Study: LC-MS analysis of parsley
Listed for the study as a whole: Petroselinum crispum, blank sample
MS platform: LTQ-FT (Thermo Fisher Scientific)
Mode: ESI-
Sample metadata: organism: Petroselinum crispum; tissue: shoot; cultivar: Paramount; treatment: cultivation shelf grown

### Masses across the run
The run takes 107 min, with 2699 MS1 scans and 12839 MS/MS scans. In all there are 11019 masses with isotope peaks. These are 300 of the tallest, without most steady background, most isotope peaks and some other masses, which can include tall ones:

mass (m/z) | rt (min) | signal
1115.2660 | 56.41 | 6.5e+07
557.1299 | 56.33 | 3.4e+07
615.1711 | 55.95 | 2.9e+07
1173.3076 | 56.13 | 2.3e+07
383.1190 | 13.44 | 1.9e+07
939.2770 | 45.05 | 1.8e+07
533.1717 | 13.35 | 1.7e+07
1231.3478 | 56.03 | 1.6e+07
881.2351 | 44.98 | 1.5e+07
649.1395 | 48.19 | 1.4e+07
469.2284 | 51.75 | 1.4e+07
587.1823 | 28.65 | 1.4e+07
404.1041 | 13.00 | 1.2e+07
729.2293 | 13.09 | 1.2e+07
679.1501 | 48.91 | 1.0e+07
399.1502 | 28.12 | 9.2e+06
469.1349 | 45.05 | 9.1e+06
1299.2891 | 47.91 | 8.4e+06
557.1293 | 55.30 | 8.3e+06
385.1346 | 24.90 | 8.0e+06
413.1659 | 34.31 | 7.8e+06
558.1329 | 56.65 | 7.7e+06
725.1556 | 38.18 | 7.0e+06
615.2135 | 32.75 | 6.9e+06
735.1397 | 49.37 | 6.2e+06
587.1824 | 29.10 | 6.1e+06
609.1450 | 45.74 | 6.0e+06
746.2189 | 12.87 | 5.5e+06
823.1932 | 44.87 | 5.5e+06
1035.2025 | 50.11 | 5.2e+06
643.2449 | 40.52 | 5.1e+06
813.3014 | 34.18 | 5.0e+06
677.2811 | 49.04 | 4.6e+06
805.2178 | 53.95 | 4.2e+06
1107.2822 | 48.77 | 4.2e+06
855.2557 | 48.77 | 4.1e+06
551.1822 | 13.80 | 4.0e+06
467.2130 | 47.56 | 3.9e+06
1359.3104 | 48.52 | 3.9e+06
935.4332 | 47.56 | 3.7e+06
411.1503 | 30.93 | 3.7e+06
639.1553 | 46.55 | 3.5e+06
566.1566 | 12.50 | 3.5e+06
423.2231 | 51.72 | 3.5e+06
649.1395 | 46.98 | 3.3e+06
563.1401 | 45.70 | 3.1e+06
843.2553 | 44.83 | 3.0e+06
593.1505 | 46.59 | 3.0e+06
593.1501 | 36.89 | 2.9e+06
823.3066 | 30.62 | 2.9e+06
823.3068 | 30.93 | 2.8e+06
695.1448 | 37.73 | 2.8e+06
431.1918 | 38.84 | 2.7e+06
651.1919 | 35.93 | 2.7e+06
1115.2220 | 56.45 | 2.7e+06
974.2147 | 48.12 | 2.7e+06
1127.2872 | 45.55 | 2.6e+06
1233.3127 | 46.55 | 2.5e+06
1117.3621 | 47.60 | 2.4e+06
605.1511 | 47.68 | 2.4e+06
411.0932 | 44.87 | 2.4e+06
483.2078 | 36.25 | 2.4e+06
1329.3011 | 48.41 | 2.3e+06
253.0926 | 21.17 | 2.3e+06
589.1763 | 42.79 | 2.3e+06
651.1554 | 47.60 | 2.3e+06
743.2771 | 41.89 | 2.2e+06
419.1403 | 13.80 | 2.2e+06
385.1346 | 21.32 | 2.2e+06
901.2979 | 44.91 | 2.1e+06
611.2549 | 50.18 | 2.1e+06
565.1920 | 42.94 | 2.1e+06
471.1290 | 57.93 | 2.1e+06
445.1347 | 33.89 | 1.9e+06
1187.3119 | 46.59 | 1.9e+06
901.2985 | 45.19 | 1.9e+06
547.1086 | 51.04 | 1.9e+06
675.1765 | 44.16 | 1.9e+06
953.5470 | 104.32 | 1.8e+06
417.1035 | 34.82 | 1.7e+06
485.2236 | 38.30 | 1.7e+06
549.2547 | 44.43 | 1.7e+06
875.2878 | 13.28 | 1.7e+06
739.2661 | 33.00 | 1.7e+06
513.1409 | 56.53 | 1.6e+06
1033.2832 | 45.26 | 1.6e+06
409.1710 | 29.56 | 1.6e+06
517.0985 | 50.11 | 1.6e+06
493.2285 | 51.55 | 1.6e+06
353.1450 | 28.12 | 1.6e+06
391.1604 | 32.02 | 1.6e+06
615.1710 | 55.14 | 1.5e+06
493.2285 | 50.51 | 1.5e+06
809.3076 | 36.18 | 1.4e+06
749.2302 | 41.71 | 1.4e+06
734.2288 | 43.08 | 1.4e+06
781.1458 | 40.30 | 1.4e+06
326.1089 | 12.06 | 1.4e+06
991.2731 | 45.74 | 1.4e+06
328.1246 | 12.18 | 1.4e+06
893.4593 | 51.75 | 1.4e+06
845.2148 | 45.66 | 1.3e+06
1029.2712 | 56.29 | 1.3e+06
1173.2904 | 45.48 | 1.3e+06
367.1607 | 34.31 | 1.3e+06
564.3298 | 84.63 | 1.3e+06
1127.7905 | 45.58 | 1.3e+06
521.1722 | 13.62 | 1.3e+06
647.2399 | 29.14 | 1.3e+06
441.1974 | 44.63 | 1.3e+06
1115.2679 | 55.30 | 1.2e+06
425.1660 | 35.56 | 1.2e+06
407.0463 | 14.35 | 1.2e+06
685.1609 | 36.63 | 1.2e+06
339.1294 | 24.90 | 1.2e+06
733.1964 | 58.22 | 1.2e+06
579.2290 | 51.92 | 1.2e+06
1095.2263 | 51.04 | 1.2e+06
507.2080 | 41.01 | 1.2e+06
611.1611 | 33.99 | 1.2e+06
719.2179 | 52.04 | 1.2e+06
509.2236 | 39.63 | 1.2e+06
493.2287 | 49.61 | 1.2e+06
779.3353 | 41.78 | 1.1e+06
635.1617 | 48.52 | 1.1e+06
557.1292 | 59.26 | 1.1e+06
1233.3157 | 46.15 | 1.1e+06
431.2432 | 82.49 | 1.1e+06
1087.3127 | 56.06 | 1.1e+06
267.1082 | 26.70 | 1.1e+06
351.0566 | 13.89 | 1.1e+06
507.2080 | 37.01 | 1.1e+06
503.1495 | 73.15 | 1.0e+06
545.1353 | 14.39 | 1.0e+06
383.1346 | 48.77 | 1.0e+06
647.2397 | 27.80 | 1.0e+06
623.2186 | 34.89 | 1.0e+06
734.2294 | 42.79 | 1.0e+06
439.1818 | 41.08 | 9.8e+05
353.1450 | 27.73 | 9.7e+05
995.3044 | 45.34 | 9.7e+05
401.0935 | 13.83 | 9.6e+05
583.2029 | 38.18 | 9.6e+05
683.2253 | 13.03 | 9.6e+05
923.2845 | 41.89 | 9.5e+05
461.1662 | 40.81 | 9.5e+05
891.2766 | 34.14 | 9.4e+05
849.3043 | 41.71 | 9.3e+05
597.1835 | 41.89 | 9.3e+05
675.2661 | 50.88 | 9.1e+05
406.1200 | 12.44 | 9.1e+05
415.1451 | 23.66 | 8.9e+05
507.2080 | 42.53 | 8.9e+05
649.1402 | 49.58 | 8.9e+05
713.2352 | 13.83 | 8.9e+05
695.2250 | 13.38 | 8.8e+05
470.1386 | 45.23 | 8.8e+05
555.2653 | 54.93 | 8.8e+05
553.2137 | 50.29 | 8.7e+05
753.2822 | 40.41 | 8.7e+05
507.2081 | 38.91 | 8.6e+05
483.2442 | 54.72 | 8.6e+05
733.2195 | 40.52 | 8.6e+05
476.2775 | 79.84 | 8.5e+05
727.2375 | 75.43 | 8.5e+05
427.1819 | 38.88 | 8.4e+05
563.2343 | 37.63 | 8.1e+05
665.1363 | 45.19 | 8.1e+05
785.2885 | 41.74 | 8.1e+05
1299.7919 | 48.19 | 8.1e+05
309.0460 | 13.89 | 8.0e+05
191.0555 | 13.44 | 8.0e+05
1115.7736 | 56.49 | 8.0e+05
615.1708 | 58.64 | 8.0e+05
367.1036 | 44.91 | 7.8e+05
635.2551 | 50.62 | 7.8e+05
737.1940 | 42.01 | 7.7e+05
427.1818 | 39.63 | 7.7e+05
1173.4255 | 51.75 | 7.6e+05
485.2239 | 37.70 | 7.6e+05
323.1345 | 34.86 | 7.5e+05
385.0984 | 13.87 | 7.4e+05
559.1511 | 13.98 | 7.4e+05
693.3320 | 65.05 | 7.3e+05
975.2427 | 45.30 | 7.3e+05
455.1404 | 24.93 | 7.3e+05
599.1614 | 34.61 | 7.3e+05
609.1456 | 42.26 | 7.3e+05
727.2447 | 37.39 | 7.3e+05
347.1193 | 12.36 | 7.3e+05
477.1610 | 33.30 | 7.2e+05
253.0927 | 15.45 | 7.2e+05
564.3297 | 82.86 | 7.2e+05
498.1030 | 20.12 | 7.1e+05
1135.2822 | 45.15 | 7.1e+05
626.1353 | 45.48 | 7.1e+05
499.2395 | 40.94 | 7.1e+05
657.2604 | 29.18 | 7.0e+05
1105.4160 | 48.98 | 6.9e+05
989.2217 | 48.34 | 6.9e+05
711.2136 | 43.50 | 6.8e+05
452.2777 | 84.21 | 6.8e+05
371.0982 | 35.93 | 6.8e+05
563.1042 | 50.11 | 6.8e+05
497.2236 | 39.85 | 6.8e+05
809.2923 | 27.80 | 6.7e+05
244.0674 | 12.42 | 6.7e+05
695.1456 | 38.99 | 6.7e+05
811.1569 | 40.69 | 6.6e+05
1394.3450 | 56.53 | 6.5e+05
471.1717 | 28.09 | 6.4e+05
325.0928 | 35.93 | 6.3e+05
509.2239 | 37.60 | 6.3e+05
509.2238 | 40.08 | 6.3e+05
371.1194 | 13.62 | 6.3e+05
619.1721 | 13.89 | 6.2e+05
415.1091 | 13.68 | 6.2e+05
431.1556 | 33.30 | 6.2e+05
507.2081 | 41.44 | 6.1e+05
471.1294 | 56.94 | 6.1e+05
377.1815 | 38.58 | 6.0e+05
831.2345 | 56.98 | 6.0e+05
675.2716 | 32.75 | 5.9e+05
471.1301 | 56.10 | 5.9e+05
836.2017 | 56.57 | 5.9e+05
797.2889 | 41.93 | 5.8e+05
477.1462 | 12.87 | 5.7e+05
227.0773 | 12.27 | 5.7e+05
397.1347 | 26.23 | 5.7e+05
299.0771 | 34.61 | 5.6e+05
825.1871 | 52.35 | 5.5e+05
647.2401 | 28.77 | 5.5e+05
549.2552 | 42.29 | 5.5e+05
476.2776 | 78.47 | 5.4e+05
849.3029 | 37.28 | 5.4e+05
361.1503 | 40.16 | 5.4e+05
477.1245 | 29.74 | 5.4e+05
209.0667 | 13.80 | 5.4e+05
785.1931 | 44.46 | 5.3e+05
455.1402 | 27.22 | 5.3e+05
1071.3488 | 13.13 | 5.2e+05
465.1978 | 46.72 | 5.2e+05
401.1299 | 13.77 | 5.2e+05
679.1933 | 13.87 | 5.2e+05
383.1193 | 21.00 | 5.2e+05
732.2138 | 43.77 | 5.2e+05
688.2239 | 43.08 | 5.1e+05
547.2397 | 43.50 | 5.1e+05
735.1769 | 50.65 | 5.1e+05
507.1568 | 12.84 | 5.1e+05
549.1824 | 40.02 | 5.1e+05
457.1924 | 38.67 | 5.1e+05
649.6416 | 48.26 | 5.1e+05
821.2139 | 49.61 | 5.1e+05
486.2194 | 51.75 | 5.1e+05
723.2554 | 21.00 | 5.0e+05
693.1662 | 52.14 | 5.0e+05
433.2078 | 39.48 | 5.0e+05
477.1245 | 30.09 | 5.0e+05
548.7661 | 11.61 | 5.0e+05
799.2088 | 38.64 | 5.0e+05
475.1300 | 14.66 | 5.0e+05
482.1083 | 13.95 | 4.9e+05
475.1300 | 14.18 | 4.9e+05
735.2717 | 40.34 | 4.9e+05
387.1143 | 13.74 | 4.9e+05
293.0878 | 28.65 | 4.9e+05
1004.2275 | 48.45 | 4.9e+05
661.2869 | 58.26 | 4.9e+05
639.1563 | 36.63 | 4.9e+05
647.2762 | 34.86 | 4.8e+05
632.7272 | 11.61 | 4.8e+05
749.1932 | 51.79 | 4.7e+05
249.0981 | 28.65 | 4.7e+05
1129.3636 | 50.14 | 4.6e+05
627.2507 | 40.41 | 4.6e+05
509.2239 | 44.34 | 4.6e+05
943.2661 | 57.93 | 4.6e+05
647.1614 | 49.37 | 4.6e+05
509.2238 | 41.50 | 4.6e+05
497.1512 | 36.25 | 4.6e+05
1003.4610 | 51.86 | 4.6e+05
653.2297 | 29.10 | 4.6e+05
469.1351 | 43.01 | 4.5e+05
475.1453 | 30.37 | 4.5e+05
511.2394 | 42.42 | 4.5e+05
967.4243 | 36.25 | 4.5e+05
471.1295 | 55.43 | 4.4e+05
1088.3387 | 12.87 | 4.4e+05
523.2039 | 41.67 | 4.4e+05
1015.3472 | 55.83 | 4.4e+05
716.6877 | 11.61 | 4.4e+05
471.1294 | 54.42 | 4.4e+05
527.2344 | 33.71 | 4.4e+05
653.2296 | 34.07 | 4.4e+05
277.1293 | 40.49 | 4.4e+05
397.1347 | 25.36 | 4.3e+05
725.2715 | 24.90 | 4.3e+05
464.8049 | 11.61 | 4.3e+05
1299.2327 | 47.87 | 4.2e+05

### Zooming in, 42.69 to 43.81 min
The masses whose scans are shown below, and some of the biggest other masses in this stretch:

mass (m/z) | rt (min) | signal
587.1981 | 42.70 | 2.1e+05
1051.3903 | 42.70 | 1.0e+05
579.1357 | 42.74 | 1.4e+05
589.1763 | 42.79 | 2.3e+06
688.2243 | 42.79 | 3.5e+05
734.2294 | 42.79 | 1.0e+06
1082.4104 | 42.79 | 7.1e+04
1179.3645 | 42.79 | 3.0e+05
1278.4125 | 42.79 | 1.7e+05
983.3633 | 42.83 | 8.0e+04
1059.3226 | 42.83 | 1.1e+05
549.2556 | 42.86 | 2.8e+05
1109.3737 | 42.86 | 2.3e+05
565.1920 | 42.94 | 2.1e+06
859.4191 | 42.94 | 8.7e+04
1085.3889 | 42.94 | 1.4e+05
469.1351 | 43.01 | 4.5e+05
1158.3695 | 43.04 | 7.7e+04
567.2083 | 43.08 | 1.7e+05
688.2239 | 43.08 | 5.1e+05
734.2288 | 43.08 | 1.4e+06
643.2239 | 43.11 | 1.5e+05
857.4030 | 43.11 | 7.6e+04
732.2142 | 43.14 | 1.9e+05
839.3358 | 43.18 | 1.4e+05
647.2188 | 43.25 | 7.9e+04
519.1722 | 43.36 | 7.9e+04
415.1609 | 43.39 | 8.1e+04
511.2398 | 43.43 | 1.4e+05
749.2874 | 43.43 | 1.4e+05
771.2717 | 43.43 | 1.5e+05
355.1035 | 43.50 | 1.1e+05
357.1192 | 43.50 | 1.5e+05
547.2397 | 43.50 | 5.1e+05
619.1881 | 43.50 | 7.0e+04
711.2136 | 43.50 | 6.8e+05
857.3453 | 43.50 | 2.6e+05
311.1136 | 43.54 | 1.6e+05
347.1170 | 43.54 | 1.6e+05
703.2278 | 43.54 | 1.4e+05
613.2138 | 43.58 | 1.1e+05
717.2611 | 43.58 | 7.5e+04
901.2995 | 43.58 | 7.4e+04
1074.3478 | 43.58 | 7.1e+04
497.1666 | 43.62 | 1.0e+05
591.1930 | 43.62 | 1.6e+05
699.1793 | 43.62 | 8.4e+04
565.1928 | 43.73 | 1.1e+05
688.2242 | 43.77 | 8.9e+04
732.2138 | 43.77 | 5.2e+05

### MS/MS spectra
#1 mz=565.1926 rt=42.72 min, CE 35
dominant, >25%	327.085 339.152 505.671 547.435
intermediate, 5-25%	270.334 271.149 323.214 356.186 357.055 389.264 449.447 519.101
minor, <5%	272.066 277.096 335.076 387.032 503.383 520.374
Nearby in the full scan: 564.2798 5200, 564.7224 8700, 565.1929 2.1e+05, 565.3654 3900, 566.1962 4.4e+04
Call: Tentative composition C27H33O13-. A better scan would help confirm this.

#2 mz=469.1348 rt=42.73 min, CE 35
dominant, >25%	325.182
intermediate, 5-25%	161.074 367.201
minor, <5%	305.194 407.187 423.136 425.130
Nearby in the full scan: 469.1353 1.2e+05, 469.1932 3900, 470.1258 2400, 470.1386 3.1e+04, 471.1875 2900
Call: Tentative composition C21H25O12-. A better scan would help confirm this. Much of the strong signal is not assigned to this ion.

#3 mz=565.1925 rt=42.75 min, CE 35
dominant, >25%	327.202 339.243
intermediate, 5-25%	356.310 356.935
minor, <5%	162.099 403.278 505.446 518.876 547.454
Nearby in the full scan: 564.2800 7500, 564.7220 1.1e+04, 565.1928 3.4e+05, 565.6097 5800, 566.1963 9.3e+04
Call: Tentative composition C27H33O13-. Much of the strong signal is not assigned to this ion.

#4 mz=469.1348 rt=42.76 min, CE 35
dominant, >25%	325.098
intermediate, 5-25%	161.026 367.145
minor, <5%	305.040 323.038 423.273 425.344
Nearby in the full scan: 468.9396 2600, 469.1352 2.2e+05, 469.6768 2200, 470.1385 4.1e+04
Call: Tentative composition C21H25O12-. A better scan would help confirm this. Much of the strong signal is not assigned to this ion.

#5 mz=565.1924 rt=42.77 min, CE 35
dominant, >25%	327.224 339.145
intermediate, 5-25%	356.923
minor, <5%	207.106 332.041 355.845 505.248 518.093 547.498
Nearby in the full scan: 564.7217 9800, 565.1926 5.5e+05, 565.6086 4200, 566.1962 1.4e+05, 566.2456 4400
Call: [M+HCOO]- of C26H32O11; probably Dehydrodiconiferyl alcohol 4-O-beta-D-glucopyranoside, COc1cc(C2Oc3c(OC)cc(C=CCO)cc3C2CO)ccc1OC1OC(CO)C(O)C(O)C1O or a near isomer. A better scan would help confirm this. Estimated probability 0.70.
Chance of each structure for C26H32O11 [M+HCOO]-:
  23% Dehydrodiconiferyl alcohol 4-O-beta-D-glucopyranoside, COc1cc(C2Oc3c(OC)cc(C=CCO)cc3C2CO)ccc1OC1OC(CO)C(O)C(O)C1O
  9% COc1cc(CCCO)cc2c1OC(c1ccc3c(c1)OCO3)C2COC1OC(CO)C(O)C(O)C1O
  3% COc1cc(C2Oc3c(OC)cc(C=CCOC4OC(CO)C(O)C(O)C4O)cc3C2CO)ccc1O
  3% COc1cc(C2Oc3c(ccc(C=CCO)c3OC)C2COC2OC(CO)C(O)C(O)C2O)ccc1O
  62% not listed
Fragment ions:
  m/z 339.145 C17H23O7-

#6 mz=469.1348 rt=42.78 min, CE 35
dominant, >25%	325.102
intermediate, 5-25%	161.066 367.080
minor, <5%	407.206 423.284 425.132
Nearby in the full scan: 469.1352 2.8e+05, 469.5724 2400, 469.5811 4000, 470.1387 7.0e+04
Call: Tentative composition C21H25O12-. A better scan would help confirm this. Much of the strong signal is not assigned to this ion.

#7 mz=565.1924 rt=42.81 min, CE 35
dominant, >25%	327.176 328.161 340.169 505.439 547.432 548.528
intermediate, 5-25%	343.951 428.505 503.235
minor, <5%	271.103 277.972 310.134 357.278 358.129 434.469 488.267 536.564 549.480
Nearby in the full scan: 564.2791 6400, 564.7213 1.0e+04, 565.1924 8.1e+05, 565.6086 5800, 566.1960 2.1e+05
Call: Ion formula C27H33O13-; adduct and structure open. A better scan would help confirm this.

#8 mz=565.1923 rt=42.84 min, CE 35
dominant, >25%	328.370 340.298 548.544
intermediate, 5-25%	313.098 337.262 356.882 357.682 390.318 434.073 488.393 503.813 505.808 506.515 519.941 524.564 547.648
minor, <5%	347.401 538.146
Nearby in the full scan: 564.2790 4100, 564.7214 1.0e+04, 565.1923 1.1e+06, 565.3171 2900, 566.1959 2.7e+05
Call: Ion formula C27H33O13-; adduct and structure open. A better scan would help confirm this. Much of the strong signal is not assigned to this ion.

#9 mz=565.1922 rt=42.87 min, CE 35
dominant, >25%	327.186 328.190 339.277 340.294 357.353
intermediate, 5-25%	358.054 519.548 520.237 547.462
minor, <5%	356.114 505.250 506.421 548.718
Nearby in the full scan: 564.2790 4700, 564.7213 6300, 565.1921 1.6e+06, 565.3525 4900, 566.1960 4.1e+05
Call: Ion formula C27H33O13-; adduct and structure open. A better scan would help confirm this. Much of the strong signal is not assigned to this ion.

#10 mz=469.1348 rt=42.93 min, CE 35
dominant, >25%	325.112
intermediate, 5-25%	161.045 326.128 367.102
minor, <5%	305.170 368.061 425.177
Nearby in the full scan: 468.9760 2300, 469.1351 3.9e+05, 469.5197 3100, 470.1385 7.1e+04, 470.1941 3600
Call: Tentative composition C21H25O12-. A better scan would help confirm this.

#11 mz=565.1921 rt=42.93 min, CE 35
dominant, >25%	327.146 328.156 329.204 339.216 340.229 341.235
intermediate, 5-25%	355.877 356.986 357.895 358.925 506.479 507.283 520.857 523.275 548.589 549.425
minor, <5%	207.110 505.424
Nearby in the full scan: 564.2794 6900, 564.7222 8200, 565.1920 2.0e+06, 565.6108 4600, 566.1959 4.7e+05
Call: Tentative composition C27H33O13-. A better scan would help confirm this. Much of the strong signal is not assigned to this ion.

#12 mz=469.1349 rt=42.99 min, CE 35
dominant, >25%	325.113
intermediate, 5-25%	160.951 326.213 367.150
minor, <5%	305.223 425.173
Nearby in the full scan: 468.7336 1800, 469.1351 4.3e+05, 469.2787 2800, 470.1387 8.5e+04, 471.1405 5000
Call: Tentative composition C21H25O12-. A better scan would help confirm this.

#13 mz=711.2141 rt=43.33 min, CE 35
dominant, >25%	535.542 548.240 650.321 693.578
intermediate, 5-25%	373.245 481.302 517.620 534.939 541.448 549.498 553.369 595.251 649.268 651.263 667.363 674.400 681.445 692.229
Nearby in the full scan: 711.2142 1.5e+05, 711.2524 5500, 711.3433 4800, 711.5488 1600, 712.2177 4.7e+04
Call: Tentative composition C32H39O18-. A better scan would help confirm this. Much of the strong signal is not assigned to this ion.

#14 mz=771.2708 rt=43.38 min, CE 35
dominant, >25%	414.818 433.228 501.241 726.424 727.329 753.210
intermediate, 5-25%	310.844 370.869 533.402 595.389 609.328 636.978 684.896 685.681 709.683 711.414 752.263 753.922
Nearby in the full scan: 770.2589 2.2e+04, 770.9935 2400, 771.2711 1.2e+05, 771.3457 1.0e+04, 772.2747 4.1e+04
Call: Tentative composition C35H47O19-. A better scan would help confirm this. Much of the strong signal is not assigned to this ion.

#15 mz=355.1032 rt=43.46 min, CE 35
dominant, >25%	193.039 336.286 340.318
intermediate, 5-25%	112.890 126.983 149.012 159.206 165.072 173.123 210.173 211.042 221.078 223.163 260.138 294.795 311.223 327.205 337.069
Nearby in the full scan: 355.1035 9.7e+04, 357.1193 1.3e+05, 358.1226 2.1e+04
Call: Tentative composition C16H19O9-. Much of the strong signal is not assigned to this ion.

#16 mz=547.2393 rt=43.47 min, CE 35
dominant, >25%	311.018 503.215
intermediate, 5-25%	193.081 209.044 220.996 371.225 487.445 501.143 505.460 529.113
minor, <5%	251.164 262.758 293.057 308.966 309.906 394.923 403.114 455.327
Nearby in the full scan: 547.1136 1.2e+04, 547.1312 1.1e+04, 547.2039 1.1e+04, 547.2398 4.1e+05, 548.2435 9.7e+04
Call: Tentative composition C25H39O13-. A better scan would help confirm this. Much of the strong signal is not assigned to this ion.

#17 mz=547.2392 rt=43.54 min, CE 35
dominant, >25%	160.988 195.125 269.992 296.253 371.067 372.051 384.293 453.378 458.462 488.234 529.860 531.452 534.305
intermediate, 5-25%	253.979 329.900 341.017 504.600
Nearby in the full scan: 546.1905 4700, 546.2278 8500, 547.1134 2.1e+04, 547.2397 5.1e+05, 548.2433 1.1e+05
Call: Tentative composition C25H39O13-. A better scan would help confirm this. Much of the strong signal is not assigned to this ion.

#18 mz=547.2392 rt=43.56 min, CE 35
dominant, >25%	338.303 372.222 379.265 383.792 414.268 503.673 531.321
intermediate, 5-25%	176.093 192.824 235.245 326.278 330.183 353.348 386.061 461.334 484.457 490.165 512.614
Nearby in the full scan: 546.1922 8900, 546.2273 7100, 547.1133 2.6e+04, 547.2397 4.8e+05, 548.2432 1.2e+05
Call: Tentative composition C25H39O13-. A better scan would help confirm this. Much of the strong signal is not assigned to this ion.

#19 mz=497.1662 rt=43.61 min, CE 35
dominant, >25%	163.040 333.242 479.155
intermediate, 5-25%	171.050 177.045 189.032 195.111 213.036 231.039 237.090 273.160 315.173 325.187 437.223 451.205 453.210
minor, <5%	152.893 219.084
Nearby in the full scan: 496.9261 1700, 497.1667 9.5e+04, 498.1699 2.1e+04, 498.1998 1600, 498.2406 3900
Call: Tentative composition C23H29O12-. Estimated probability 0.65.
Fragment ions:
  m/z 163.040 C9H7O3-
  m/z 171.050 C4H11O7-
  m/z 479.155 C23H27O11- (H2O lost)

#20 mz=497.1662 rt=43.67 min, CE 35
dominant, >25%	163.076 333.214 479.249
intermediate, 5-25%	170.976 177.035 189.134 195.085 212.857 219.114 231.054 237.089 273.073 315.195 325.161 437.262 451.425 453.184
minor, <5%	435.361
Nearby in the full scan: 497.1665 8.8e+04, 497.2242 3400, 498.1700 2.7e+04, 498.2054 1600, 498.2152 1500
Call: Tentative composition C23H29O12-. Much of the strong signal is not assigned to this ion.

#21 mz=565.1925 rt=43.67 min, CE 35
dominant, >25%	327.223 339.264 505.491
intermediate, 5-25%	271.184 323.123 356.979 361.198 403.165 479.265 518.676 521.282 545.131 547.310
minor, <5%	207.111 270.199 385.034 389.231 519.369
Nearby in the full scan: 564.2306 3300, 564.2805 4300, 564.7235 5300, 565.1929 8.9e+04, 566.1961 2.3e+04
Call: Tentative composition C27H33O13-. A better scan would help confirm this. Much of the strong signal is not assigned to this ion.

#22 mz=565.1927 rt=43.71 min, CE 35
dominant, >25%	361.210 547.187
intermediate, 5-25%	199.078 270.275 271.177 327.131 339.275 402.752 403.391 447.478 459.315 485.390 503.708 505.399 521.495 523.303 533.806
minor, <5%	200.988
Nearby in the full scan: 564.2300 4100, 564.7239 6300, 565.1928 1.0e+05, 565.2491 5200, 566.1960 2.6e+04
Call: Tentative composition C27H33O13-. A better scan would help confirm this. Much of the strong signal is not assigned to this ion.

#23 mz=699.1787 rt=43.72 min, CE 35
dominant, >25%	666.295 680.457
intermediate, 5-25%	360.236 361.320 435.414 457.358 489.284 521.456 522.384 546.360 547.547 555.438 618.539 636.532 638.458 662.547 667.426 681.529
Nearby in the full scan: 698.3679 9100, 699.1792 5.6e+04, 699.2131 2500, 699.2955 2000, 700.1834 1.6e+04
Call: Tentative composition C30H35O19-. Much of the strong signal is not assigned to this ion.

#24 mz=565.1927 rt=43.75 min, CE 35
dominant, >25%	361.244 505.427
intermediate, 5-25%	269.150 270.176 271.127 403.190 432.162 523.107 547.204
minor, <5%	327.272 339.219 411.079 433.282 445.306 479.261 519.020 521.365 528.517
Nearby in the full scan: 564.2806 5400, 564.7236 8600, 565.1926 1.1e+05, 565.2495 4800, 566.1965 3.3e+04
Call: Tentative composition C27H33O13-. A better scan would help confirm this. Much of the strong signal is not assigned to this ion.

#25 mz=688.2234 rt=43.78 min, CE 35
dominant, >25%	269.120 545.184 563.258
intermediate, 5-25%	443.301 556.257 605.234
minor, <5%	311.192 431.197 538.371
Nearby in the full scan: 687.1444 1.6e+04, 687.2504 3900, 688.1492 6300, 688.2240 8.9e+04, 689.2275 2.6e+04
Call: Ranked ion formulas (unconfirmed): C25H44N3O15P2-, score 0.60. The first would be C25H45N3O15P2 as [M-H]-. Under C25H44N3O15P2-: assigned product ions: 556.257 C22H44N3O9P2-, 545.184 C23H35N2O9P2-, 443.301 C24H43O7-, 269.120 C9H23N2O3P2-.

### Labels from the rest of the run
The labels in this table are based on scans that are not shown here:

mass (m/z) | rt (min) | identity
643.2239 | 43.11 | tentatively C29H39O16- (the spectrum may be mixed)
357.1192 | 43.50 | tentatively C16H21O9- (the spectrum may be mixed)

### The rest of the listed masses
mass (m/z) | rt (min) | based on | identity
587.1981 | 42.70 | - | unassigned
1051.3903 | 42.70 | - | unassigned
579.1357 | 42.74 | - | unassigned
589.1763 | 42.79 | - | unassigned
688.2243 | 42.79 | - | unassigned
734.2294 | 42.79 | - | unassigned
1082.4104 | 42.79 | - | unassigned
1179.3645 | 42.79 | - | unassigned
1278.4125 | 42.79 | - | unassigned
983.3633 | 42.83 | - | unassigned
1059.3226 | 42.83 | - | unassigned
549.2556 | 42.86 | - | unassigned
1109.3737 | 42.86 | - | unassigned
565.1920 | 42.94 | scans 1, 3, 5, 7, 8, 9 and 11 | likely Dehydrodiconiferyl alcohol 4-O-beta-D-glucopyranoside or an isomer, C26H32O11 [M+HCOO]-
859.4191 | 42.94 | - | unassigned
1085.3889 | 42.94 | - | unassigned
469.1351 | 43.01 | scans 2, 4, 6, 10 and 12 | tentatively C21H25O12- (the spectrum may be mixed)
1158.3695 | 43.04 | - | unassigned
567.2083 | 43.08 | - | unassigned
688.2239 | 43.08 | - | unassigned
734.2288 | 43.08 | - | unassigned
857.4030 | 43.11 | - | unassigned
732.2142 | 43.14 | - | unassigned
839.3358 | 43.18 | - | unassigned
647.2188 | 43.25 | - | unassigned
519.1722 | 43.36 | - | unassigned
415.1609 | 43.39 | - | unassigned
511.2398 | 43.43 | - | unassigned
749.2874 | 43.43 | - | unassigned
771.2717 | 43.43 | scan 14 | tentatively C35H47O19- (the spectrum may be mixed)
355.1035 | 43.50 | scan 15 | tentatively C16H19O9- (the spectrum may be mixed)
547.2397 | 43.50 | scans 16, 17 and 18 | tentatively C25H39O13- (the spectrum may be mixed)
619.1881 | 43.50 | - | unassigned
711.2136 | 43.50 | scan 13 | tentatively C32H39O18- (the spectrum may be mixed)
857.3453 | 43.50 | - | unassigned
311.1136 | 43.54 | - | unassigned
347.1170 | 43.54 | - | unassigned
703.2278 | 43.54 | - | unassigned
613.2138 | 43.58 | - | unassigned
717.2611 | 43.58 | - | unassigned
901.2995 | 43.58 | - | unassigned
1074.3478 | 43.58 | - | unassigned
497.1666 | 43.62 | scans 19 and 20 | tentatively C23H29O12-
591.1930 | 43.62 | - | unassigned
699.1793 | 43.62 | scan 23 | tentatively C30H35O19- (the spectrum may be mixed)
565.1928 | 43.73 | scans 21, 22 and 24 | tentatively C27H33O13- (the spectrum may be mixed)
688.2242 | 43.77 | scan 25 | unassigned
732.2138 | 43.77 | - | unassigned